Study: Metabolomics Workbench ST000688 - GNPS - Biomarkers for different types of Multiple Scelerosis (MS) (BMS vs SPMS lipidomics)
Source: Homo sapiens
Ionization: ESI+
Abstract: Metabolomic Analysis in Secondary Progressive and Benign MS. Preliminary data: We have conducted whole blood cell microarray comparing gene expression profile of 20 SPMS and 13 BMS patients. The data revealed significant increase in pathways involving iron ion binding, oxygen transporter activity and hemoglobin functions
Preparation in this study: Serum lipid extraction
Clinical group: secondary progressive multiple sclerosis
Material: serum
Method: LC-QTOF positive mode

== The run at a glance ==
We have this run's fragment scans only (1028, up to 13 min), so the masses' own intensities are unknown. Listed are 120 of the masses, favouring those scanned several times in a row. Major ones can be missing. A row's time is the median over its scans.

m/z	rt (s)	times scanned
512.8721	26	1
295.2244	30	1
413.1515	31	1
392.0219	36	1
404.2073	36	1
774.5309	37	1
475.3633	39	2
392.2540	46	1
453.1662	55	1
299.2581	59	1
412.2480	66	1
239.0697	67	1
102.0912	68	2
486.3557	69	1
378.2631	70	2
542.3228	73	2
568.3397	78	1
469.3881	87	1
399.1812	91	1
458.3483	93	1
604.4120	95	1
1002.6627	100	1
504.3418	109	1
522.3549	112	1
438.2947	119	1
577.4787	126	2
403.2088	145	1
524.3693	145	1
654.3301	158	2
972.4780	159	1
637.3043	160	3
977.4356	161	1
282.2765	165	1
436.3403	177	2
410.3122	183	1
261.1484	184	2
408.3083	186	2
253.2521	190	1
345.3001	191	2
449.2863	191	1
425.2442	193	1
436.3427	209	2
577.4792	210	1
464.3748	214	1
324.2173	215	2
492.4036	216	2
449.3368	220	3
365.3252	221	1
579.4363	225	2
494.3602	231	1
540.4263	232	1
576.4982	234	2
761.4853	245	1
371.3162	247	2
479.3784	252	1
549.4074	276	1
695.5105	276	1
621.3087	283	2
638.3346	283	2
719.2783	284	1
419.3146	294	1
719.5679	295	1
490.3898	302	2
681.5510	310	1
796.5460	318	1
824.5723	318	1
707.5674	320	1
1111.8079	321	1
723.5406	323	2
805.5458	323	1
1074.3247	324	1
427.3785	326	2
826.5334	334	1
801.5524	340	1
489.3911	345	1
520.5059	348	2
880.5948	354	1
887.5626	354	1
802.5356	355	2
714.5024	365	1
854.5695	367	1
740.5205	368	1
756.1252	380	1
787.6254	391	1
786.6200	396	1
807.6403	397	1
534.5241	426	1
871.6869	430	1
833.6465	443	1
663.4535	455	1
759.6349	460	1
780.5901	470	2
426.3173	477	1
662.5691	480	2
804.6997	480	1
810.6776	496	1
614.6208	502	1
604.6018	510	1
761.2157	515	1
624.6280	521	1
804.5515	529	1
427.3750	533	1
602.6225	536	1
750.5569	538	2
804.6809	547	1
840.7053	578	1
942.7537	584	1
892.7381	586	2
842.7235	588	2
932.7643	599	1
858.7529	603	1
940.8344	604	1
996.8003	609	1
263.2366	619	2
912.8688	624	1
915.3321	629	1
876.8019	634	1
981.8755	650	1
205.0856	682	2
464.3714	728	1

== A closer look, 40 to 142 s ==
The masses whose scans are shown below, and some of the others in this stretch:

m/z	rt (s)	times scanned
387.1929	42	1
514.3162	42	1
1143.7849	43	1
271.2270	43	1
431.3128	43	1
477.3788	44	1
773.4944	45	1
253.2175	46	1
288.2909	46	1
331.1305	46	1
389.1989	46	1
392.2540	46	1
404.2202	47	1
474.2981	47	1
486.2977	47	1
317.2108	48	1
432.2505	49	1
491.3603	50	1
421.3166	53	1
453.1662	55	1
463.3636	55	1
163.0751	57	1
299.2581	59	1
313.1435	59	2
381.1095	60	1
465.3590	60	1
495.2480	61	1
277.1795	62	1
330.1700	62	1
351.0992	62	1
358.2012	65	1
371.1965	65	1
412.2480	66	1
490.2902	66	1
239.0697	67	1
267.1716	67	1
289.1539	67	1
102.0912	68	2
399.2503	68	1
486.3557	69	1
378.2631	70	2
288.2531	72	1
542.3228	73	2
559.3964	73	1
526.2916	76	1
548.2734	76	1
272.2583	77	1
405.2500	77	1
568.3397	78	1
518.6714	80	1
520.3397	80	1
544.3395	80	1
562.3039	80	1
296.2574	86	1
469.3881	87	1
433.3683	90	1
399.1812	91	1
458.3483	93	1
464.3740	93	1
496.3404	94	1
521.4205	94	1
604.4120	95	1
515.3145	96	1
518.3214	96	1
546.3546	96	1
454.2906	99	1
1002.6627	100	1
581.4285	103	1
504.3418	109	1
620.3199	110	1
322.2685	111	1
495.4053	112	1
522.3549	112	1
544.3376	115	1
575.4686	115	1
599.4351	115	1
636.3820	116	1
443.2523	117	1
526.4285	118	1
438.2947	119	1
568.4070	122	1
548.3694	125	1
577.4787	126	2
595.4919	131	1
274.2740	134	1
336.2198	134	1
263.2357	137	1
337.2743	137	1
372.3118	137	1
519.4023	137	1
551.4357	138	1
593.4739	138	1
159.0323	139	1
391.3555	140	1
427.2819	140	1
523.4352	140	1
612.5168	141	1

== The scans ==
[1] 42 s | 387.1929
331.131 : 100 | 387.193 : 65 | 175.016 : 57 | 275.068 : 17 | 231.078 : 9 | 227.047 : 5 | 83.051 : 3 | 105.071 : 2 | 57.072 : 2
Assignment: Best ion formula, uncertain: C19H32O6P+. Estimated probability 0.66.
Assigned peaks: m/z 387.193 C19H32O6P+ precursor; m/z 331.131 C15H24O6P+ (loss of C4H8); m/z 275.068 C11H16O6P+; m/z 231.078 C10H16O4P+; m/z 227.047 C10H12O4P+; m/z 175.016 C6H8O4P+

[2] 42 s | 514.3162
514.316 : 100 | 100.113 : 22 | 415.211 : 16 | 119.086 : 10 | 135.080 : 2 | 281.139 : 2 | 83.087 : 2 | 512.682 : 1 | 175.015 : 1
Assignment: Formula candidates: C30H44NO6+, score 0.52. If C30H44NO6+: fragment formulas: 415.211 C24H31O6+, 281.139 C15H21O5+, 135.080 C9H11O+, 119.086 C9H11+, 100.113 C6H14N+.

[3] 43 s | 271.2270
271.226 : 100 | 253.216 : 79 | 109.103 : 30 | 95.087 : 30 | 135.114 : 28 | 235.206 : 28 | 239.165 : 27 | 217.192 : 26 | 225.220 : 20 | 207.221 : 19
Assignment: Ion formula C16H31O3+; adduct and structure open.

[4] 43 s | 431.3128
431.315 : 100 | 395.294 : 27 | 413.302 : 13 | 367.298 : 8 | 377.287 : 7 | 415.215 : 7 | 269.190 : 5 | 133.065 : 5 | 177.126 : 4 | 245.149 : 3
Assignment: [M+H]+ of C27H42O4; best candidate, uncertain: CC(CCCC(C)C1CCC2C3C(O)CC4=CC(=O)CCC4(C)C3CCC12C)C(=O)O. A better scan would help confirm this. Estimated probability 0.56.
Candidates for C27H42O4 [M+H]+, with the chance of each: CC(CCCC(C)C1CCC2C3C(O)CC4=CC(=O)CCC4(C)C3CCC12C)C(=O)O, p=56%; something else, p=44%
Assigned peaks: m/z 431.315 C27H43O4+ precursor; m/z 413.302 C27H41O3+ (loss of H2O); m/z 395.294 C27H39O2+ (loss of 2 H2O); m/z 367.298 C26H39O+ (loss of CH2O2 + H2O); m/z 269.190 C19H25O+; m/z 133.065 C9H9O+

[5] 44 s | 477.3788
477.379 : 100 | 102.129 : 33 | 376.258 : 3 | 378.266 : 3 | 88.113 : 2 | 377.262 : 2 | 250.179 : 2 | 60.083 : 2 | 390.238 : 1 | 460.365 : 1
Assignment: By mass alone: 102.129 C6H16N+, 88.113 C5H14N+. Formula candidates: C27H49N4O3+, score 0.11.

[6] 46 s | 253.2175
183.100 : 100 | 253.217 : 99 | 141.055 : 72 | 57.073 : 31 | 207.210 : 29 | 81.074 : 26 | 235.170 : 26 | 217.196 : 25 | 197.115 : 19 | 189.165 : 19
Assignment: Losses from the precursor: 2 H2O to 217.196.

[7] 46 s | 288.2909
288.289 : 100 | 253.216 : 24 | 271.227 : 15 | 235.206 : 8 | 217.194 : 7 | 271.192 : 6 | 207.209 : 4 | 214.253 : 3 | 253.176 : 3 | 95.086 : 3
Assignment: Best ion formula, uncertain: C17H38NO2+.

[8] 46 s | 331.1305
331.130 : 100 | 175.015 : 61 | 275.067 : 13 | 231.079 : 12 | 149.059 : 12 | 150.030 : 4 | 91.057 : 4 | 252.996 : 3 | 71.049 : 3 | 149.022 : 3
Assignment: Losses from the precursor: C4H8 to 275.067. Formula candidates: C15H24O6P+, score 0.50; C20H20NaO3+, score 0.10. If right, neutral C15H23O6P, [M+H]+. If C15H24O6P+: assigned ions: 275.067 C11H16O6P+, 231.079 C10H16O4P+, 175.015 C6H8O4P+, 149.059 C9H9O2+, 149.022 C8H5O3+, 71.049 C4H7O+.

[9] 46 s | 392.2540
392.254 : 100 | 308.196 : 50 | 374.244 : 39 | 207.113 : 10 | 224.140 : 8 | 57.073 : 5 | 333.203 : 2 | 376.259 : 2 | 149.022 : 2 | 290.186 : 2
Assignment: Ion formula C21H34N3O4+; adduct and structure open. Estimated probability 1.00. Likely class: Benzene and substituted derivatives.
Assigned peaks: m/z 392.254 C21H34N3O4+ precursor; m/z 374.244 C21H32N3O3+ (loss of H2O); m/z 308.196 C16H26N3O3+ (loss of C5H8O); m/z 224.140 C11H18N3O2+; m/z 207.113 C11H15N2O2+; m/z 149.022 C8H5O3+

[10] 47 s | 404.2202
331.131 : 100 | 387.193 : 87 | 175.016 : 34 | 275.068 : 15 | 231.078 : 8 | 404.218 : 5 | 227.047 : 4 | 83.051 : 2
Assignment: Likely metal adduct ion. Estimated probability 0.57.

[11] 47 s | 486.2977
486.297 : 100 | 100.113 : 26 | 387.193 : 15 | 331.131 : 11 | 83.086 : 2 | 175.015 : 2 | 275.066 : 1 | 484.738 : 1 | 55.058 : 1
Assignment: By mass alone: 100.113 C6H14N+, 83.086 C6H11+. Formula candidates: C25H45NO6P+, score 0.48.

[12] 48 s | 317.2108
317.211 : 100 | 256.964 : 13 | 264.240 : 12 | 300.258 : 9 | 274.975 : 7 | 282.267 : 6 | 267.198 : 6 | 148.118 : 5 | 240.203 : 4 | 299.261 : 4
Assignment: Unknown.

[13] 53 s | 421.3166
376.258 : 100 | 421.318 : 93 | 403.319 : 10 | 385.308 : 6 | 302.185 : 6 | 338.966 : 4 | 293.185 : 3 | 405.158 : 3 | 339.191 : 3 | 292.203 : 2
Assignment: Losses from the precursor: C2H7N to 376.258. Formula candidates: C23H41N4O3+, score 0.10.

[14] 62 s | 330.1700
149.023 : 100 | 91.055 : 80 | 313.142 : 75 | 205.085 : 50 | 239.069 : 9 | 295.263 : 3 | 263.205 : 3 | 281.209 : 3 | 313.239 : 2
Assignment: [M+NH4]+ of C19H20O4: Benzyl butyl phthalate, CCCCOC(=O)c1ccccc1C(=O)OCc1ccccc1, or an isomer much like it. Estimated probability 0.99.
Assigned peaks: m/z 313.142 C19H21O4+ (loss of NH3); m/z 205.085 C12H13O3+; m/z 149.023 C8H5O3+; m/z 91.055 C7H7+

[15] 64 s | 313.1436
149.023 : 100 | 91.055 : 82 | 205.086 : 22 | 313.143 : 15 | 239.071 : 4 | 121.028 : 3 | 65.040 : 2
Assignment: Ion formula C19H21O4+; adduct and structure open. Estimated probability 1.00. Likely class: Benzene and substituted derivatives.
Assigned peaks: m/z 313.143 C19H21O4+ precursor; m/z 205.086 C12H13O3+; m/z 149.023 C8H5O3+; m/z 91.055 C7H7+

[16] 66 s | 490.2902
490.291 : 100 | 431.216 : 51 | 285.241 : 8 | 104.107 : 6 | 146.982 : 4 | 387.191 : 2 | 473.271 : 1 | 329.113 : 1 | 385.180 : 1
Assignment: [M+Na]+ of C22H46NO7P. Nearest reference: LPC 14:0; the fit is partial. Branching and the place of the chain on the backbone are not determined.
Assigned peaks: m/z 490.291 C22H46NNaO7P+ precursor; m/z 431.216 C19H37NaO7P+ (loss of C3H9N); m/z 387.191 C17H33NaO6P+; m/z 285.241 C17H33O3+; m/z 146.982 C2H5NaO4P+; m/z 104.107 C5H14NO+

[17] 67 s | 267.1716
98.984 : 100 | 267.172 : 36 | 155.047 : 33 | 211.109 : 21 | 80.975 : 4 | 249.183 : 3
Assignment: Tributyl phosphate, CCCCOP(=O)(OCCCC)OCCCC; C12H27O4P, [M+H]+. No standard was run. Estimated probability 0.92. Likely class: Organic phosphoric acids and derivatives.
Candidates for C12H27O4P [M+H]+, with the chance of each: Tributyl phosphate, CCCCOP(=O)(OCCCC)OCCCC, p=92%; something else, p=8%
Assigned peaks: m/z 267.172 C12H28O4P+ precursor; m/z 211.109 C8H20O4P+ (*OP(=O)(OCCCC)OCCCC); m/z 155.047 C4H12O4P+; m/z 98.984 H4O4P+; m/z 80.975 H2O3P+

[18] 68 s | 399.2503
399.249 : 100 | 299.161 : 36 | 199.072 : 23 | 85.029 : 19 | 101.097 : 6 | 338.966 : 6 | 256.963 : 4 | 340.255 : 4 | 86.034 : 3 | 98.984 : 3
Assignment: Tri(butoxyethyl)phosphate, CCCCOCCOP(=O)(OCCOCCCC)OCCOCCCC; C18H39O7P, [M+H]+. No standard was run. Estimated probability 0.94. Likely class: Organic phosphoric acids and derivatives.
Candidates for C18H39O7P [M+H]+, with the chance of each: Tri(butoxyethyl)phosphate, CCCCOCCOP(=O)(OCCOCCCC)OCCOCCCC, p=94%; something else, p=6%
Assigned peaks: m/z 399.249 C18H40O7P+ precursor; m/z 299.161 C12H28O6P+ (*OP(=O)(OCCOCCCC)OCCOCCCC); m/z 199.072 C6H16O5P+; m/z 101.097 C6H13O+ (*CCOCCCC); m/z 98.984 H4O4P+; m/z 85.029 C4H5O2+

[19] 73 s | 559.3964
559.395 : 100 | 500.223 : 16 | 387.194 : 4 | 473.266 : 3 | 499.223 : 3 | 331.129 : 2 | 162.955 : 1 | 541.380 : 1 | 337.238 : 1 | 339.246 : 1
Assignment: Best ion formula, uncertain: C32H56NaO6+. This ion alone may not settle the call.

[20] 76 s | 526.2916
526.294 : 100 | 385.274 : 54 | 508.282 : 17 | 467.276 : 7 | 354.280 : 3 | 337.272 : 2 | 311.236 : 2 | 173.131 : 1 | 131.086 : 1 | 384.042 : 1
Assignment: Lipid: LPE 22:6 (C27H44NO7P, [M+H]+).
Assigned peaks: m/z 526.294 C27H45NO7P+ precursor; m/z 508.282 C27H43NO6P+ (loss of H2O); m/z 385.274 C25H37O3+; m/z 354.280 C24H36NO+

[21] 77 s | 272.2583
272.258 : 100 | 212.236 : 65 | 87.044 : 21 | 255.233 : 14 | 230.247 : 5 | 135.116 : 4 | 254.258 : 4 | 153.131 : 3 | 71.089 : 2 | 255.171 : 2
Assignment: Likely formula C16H33NO2 ([M+H]+, ion C16H34NO2+). Estimated probability 0.96.
Candidates for C16H33NO2 [M+H]+, with the chance of each: CCCCCCCCCCCCNCCOC(C)=O (in silico), p=13%; something else, p=87%
Assigned peaks: m/z 272.258 C16H34NO2+ precursor; m/z 255.233 C16H31O2+ (loss of NH3); m/z 230.247 C14H32NO+ (loss of C2H2O); m/z 212.236 C14H30N+ (loss of C2H4O2); m/z 135.116 C10H15+; m/z 87.044 C4H7O2+

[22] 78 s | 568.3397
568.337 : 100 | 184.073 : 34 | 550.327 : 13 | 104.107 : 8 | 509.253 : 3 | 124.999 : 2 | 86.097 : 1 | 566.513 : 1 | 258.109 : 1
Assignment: Fragments are those of a lysophosphatidylcholine. Mass fits LPC 22:6, C30H50NO7P, as [M+H]+. The chain is known only by its carbons and double bonds.
Assigned peaks: m/z 568.337 C30H51NO7P+ precursor; m/z 550.327 C30H49NO6P+ (loss of H2O); m/z 184.073 C5H15NO4P+; m/z 124.999 C2H6O4P+; m/z 104.107 C5H14NO+

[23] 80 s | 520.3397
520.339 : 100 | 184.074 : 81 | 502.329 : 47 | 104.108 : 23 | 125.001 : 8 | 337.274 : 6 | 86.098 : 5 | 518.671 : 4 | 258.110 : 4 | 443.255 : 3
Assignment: [M+H]+ of LPC 18:2, C26H50NO7P (rule-based lipid annotation).
Assigned peaks: m/z 520.339 C26H51NO7P+ precursor; m/z 502.329 C26H49NO6P+ (loss of H2O); m/z 337.274 C21H37O3+; m/z 258.110 C8H21NO6P+; m/z 184.074 C5H15NO4P+; m/z 125.001 C2H6O4P+

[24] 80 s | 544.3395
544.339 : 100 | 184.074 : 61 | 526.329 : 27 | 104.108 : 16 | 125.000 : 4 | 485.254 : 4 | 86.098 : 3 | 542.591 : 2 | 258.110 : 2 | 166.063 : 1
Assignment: [M+H]+ of LPC 20:4, C28H50NO7P (rule-based lipid annotation).
Assigned peaks: m/z 544.339 C28H51NO7P+ precursor; m/z 526.329 C28H49NO6P+ (loss of H2O); m/z 184.074 C5H15NO4P+; m/z 125.000 C2H6O4P+; m/z 104.108 C5H14NO+

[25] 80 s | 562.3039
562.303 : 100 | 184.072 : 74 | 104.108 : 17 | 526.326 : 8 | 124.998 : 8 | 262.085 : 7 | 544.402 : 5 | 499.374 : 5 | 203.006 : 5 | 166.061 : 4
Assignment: Losses from the precursor: HCl to 526.326. By mass alone: 104.108 C5H14NO+.

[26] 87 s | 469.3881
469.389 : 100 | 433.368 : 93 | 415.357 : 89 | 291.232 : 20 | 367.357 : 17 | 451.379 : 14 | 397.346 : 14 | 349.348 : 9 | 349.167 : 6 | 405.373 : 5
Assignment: Likely formula C28H52O5 ([M+H]+, ion C28H53O5+). Estimated probability 0.87.
Assigned peaks: m/z 469.389 C28H53O5+ precursor; m/z 451.379 C28H51O4+ (loss of H2O); m/z 433.368 C28H49O3+ (loss of 2 H2O); m/z 415.357 C28H47O2+ (loss of 3 H2O); m/z 405.373 C27H49O2+ (loss of CH2O2 + H2O); m/z 397.346 C28H45O+; m/z 367.357 C24H47O2+; m/z 349.348 C24H45O+

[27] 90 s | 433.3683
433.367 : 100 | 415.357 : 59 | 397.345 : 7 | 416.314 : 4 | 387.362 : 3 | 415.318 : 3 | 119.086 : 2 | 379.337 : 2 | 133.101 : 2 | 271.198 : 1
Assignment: Comes out with scan 26, and together they fit one molecule, C28H52O5, as [M+H]+ there and [M+H-2H2O]+ here. That would make the ion C28H49O3+.
Assigned peaks: m/z 433.367 C28H49O3+ precursor; m/z 415.357 C28H47O2+ (loss of H2O); m/z 397.345 C28H45O+ (loss of 2 H2O); m/z 387.362 C27H47O+ (loss of CH2O2)

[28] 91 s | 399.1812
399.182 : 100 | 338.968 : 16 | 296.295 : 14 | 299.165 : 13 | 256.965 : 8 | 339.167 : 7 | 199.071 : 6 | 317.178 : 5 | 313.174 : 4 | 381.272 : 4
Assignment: Not annotated.

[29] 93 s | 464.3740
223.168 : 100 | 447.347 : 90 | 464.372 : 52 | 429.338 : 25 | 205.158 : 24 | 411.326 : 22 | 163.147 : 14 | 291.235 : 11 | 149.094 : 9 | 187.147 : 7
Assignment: Best ion formula, uncertain: C28H50NO4+. Estimated probability 0.81.
Assigned peaks: m/z 464.372 C28H50NO4+ precursor; m/z 447.347 C28H47O4+ (loss of NH3); m/z 429.338 C28H45O3+ (loss of H2O + NH3); m/z 411.326 C28H43O2+ (loss of 2 H2O + NH3); m/z 223.168 C14H23O2+; m/z 205.158 C14H21O+; m/z 187.147 C14H19+; m/z 163.147 C12H19+

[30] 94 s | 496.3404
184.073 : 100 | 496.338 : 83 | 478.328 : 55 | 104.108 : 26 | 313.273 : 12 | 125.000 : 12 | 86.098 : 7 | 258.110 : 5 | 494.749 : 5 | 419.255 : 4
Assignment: [M+H]+ of LPC 16:0, C24H50NO7P (rule-based lipid annotation).
Assigned peaks: m/z 496.338 C24H51NO7P+ precursor; m/z 478.328 C24H49NO6P+ (loss of H2O); m/z 419.255 C21H40O6P+; m/z 313.273 C19H37O3+; m/z 258.110 C8H21NO6P+; m/z 184.073 C5H15NO4P+; m/z 125.000 C2H6O4P+; m/z 104.108 C5H14NO+

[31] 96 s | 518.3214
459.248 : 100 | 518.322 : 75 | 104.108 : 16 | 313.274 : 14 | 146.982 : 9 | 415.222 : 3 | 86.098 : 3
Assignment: Appears at about the same time as scan 30, and together they fit one molecule, C24H50NO7P, as [M+H]+ there and [M+Na]+ here. Lipid LPC 16:0 (C24H50NO7P, [M+Na]+), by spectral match. (lysophosphatidylcholine).
Assigned peaks: m/z 518.322 C24H50NNaO7P+ precursor; m/z 459.248 C21H41NaO7P+ (loss of C3H9N); m/z 313.274 C19H37O3+; m/z 146.982 C2H5NaO4P+

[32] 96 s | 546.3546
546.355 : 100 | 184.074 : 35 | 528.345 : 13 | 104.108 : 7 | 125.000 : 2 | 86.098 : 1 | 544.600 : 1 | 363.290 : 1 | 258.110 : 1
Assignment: lysophosphatidylcholine; LPC 20:3; C28H52NO7P; [M+H]+.
Assigned peaks: m/z 546.355 C28H53NO7P+ precursor; m/z 528.345 C28H51NO6P+ (loss of H2O); m/z 184.074 C5H15NO4P+; m/z 125.000 C2H6O4P+

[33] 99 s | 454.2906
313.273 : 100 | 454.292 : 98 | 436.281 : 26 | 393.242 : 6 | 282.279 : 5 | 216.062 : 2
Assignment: Level 3: LPE 16:0 | C21H44NO7P | [M+H]+.
Assigned peaks: m/z 454.292 C21H45NO7P+ precursor; m/z 436.281 C21H43NO6P+ (loss of H2O); m/z 393.242 C19H38O6P+ (loss of C2H7NO); m/z 313.273 C19H37O3+; m/z 282.279 C18H36NO+

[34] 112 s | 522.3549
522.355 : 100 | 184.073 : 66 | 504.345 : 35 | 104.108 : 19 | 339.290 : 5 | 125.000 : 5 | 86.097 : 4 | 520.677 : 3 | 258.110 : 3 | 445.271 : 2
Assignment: lysophosphatidylcholine; LPC 18:1; C26H52NO7P; [M+H]+.
Assigned peaks: m/z 522.355 C26H53NO7P+ precursor; m/z 504.345 C26H51NO6P+ (loss of H2O); m/z 339.290 C21H39O3+; m/z 258.110 C8H21NO6P+; m/z 184.073 C5H15NO4P+; m/z 125.000 C2H6O4P+; m/z 104.108 C5H14NO+; m/z 86.097 C5H12N+

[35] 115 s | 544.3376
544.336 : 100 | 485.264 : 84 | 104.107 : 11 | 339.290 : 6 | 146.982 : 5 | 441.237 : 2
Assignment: Elutes with scan 34, and together they fit one molecule, C26H52NO7P, as [M+H]+ there and [M+Na]+ here. The ion is then C26H52NNaO7P+.
Assigned peaks: m/z 544.336 C26H52NNaO7P+ precursor; m/z 485.264 C23H43NaO7P+ (loss of C3H9N); m/z 339.290 C21H39O3+; m/z 146.982 C2H5NaO4P+; m/z 104.107 C5H14NO+

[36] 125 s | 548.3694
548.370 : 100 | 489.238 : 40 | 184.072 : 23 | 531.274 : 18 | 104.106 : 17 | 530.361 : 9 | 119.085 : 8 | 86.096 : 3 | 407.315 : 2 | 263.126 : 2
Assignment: [M+H]+ of LPC 20:2, C28H54NO7P (rule-based lipid annotation).
Assigned peaks: m/z 548.370 C28H55NO7P+ precursor; m/z 530.361 C28H53NO6P+ (loss of H2O); m/z 407.315 C25H43O4+; m/z 263.126 C15H19O4+; m/z 184.072 C5H15NO4P+; m/z 119.085 C9H11+; m/z 104.106 C5H14NO+; m/z 86.096 C5H12N+

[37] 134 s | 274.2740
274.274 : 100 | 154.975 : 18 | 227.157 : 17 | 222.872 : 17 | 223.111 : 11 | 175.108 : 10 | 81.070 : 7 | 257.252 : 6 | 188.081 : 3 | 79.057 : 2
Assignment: Best ion formula, uncertain: C16H36NO2+.

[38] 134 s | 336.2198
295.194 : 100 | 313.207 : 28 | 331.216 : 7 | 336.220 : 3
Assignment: Formula candidates: C16H34NO4S+, score 0.18.

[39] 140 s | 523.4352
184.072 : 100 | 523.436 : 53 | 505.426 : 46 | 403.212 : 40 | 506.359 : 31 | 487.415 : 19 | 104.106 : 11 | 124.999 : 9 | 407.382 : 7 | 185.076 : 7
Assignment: Losses from the precursor: H2O to 505.426, 2 H2O to 487.415. By mass alone: 104.106 C5H14NO+.

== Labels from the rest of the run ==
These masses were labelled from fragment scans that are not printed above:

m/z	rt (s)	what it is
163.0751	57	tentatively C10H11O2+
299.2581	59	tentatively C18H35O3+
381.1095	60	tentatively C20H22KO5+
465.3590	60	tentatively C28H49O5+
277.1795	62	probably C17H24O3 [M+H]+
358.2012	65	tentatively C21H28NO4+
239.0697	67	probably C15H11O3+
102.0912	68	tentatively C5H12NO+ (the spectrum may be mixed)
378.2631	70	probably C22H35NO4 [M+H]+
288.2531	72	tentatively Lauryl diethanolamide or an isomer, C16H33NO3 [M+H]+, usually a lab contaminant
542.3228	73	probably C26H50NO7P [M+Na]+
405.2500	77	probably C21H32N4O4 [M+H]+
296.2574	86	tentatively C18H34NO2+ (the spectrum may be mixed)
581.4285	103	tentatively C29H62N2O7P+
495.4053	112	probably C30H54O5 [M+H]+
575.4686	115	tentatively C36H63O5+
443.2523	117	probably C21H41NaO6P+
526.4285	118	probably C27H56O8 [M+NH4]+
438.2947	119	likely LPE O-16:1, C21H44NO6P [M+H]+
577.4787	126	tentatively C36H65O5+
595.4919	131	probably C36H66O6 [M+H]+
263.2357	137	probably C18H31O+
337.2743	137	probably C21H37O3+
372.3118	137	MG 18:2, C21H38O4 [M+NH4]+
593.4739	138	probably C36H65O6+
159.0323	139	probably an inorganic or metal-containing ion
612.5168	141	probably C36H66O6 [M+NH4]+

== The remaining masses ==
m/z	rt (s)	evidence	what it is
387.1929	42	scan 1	tentatively C19H32O6P+
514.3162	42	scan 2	unknown
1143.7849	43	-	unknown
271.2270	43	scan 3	probably C16H31O3+
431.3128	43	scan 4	tentatively CC(CCCC(C)C1CCC2C3C(O)CC4=CC(=O)CCC4(C)C3CCC12C)C(=O)O, C27H42O4 [M+H]+
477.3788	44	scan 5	unknown
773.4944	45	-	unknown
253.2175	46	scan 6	unknown
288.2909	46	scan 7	tentatively C17H38NO2+
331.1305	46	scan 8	unknown
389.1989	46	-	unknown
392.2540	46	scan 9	C21H34N3O4+
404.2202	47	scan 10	probably a metal adduct ion
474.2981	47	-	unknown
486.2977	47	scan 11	unknown
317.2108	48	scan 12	unknown
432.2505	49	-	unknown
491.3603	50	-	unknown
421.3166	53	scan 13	unknown
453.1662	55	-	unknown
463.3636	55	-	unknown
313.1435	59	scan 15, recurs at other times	C19H21O4+ (perhaps background, or a peak's tail)
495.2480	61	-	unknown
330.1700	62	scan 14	Benzyl butyl phthalate or an isomer, C19H20O4 [M+NH4]+, usually a lab contaminant
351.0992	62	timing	probably [M+K]+ of the molecule that gives 330.1700 (Benzyl butyl phthalate or an isomer), usually a lab contaminant
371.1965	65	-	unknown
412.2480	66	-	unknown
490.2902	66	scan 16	tentatively LPC 14:0 or an isomer, C22H46NO7P [M+Na]+
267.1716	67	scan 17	Tributyl phosphate, C12H27O4P [M+H]+, usually a lab contaminant
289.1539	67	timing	probably [M+Na]+ of the molecule that gives 267.1716 (Tributyl phosphate), usually a lab contaminant
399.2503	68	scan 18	Tri(butoxyethyl)phosphate, C18H39O7P [M+H]+, usually a lab contaminant
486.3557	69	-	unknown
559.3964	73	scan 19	tentatively C32H56NaO6+
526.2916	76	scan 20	LPE 22:6, C27H44NO7P [M+H]+
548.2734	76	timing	probably [M+Na]+ of the molecule that gives 526.2916 (LPE 22:6)
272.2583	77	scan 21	probably C16H33NO2 [M+H]+
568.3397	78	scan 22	LPC 22:6, C30H50NO7P [M+H]+
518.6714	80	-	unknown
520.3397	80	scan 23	LPC 18:2, C26H50NO7P [M+H]+
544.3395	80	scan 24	LPC 20:4, C28H50NO7P [M+H]+
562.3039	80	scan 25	unknown
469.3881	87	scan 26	probably C28H52O5 [M+H]+
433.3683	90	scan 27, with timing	probably [M+H-2H2O]+ of the molecule that gives 469.3881 (C28H52O5)
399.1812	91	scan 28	unknown
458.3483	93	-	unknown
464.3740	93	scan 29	tentatively C28H50NO4+
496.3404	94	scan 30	LPC 16:0, C24H50NO7P [M+H]+
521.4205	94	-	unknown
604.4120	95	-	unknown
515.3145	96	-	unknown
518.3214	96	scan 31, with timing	probably [M+Na]+ of the molecule that gives 496.3404 (LPC 16:0)
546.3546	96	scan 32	LPC 20:3, C28H52NO7P [M+H]+
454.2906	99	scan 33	LPE 16:0, C21H44NO7P [M+H]+
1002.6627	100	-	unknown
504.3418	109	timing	probably [M+H-H2O]+ of the molecule that gives 522.3549 (LPC 18:1)
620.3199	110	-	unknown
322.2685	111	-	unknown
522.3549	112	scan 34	LPC 18:1, C26H52NO7P [M+H]+
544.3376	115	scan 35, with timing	probably [M+Na]+ of the molecule that gives 522.3549 (LPC 18:1)
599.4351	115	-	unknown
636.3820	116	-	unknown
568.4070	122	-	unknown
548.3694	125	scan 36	LPC 20:2, C28H54NO7P [M+H]+
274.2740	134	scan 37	tentatively C16H36NO2+
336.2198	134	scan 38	unknown
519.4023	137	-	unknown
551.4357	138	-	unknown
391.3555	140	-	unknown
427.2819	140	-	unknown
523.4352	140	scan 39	unknown

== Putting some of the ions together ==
- At 62 s, 2 masses probably come from one molecule, Benzyl butyl phthalate or an isomer (C19H20O4), usually a lab contaminant: 330.1700 [M+NH4]+ and 351.0992 [M+K]+.
- At 67 s, 2 masses probably come from one molecule, Tributyl phosphate (C12H27O4P), usually a lab contaminant: 267.1716 [M+H]+ and 289.1539 [M+Na]+.
- At 76 s, 2 masses probably come from one molecule, LPE 22:6 (C27H44NO7P): 526.2916 [M+H]+ and 548.2734 [M+Na]+.
- At 87 s, 2 masses probably come from one molecule, C28H52O5: 469.3881 [M+H]+ and 433.3683 [M+H-2H2O]+.
- At 94 s, 2 masses probably come from one molecule, LPC 16:0 (C24H50NO7P): 496.3404 [M+H]+ and 518.3214 [M+Na]+.
- At 112 s, 3 masses probably come from one molecule, LPC 18:1 (C26H52NO7P): 522.3549 [M+H]+, 544.3376 [M+Na]+ and 504.3418 [M+H-H2O]+.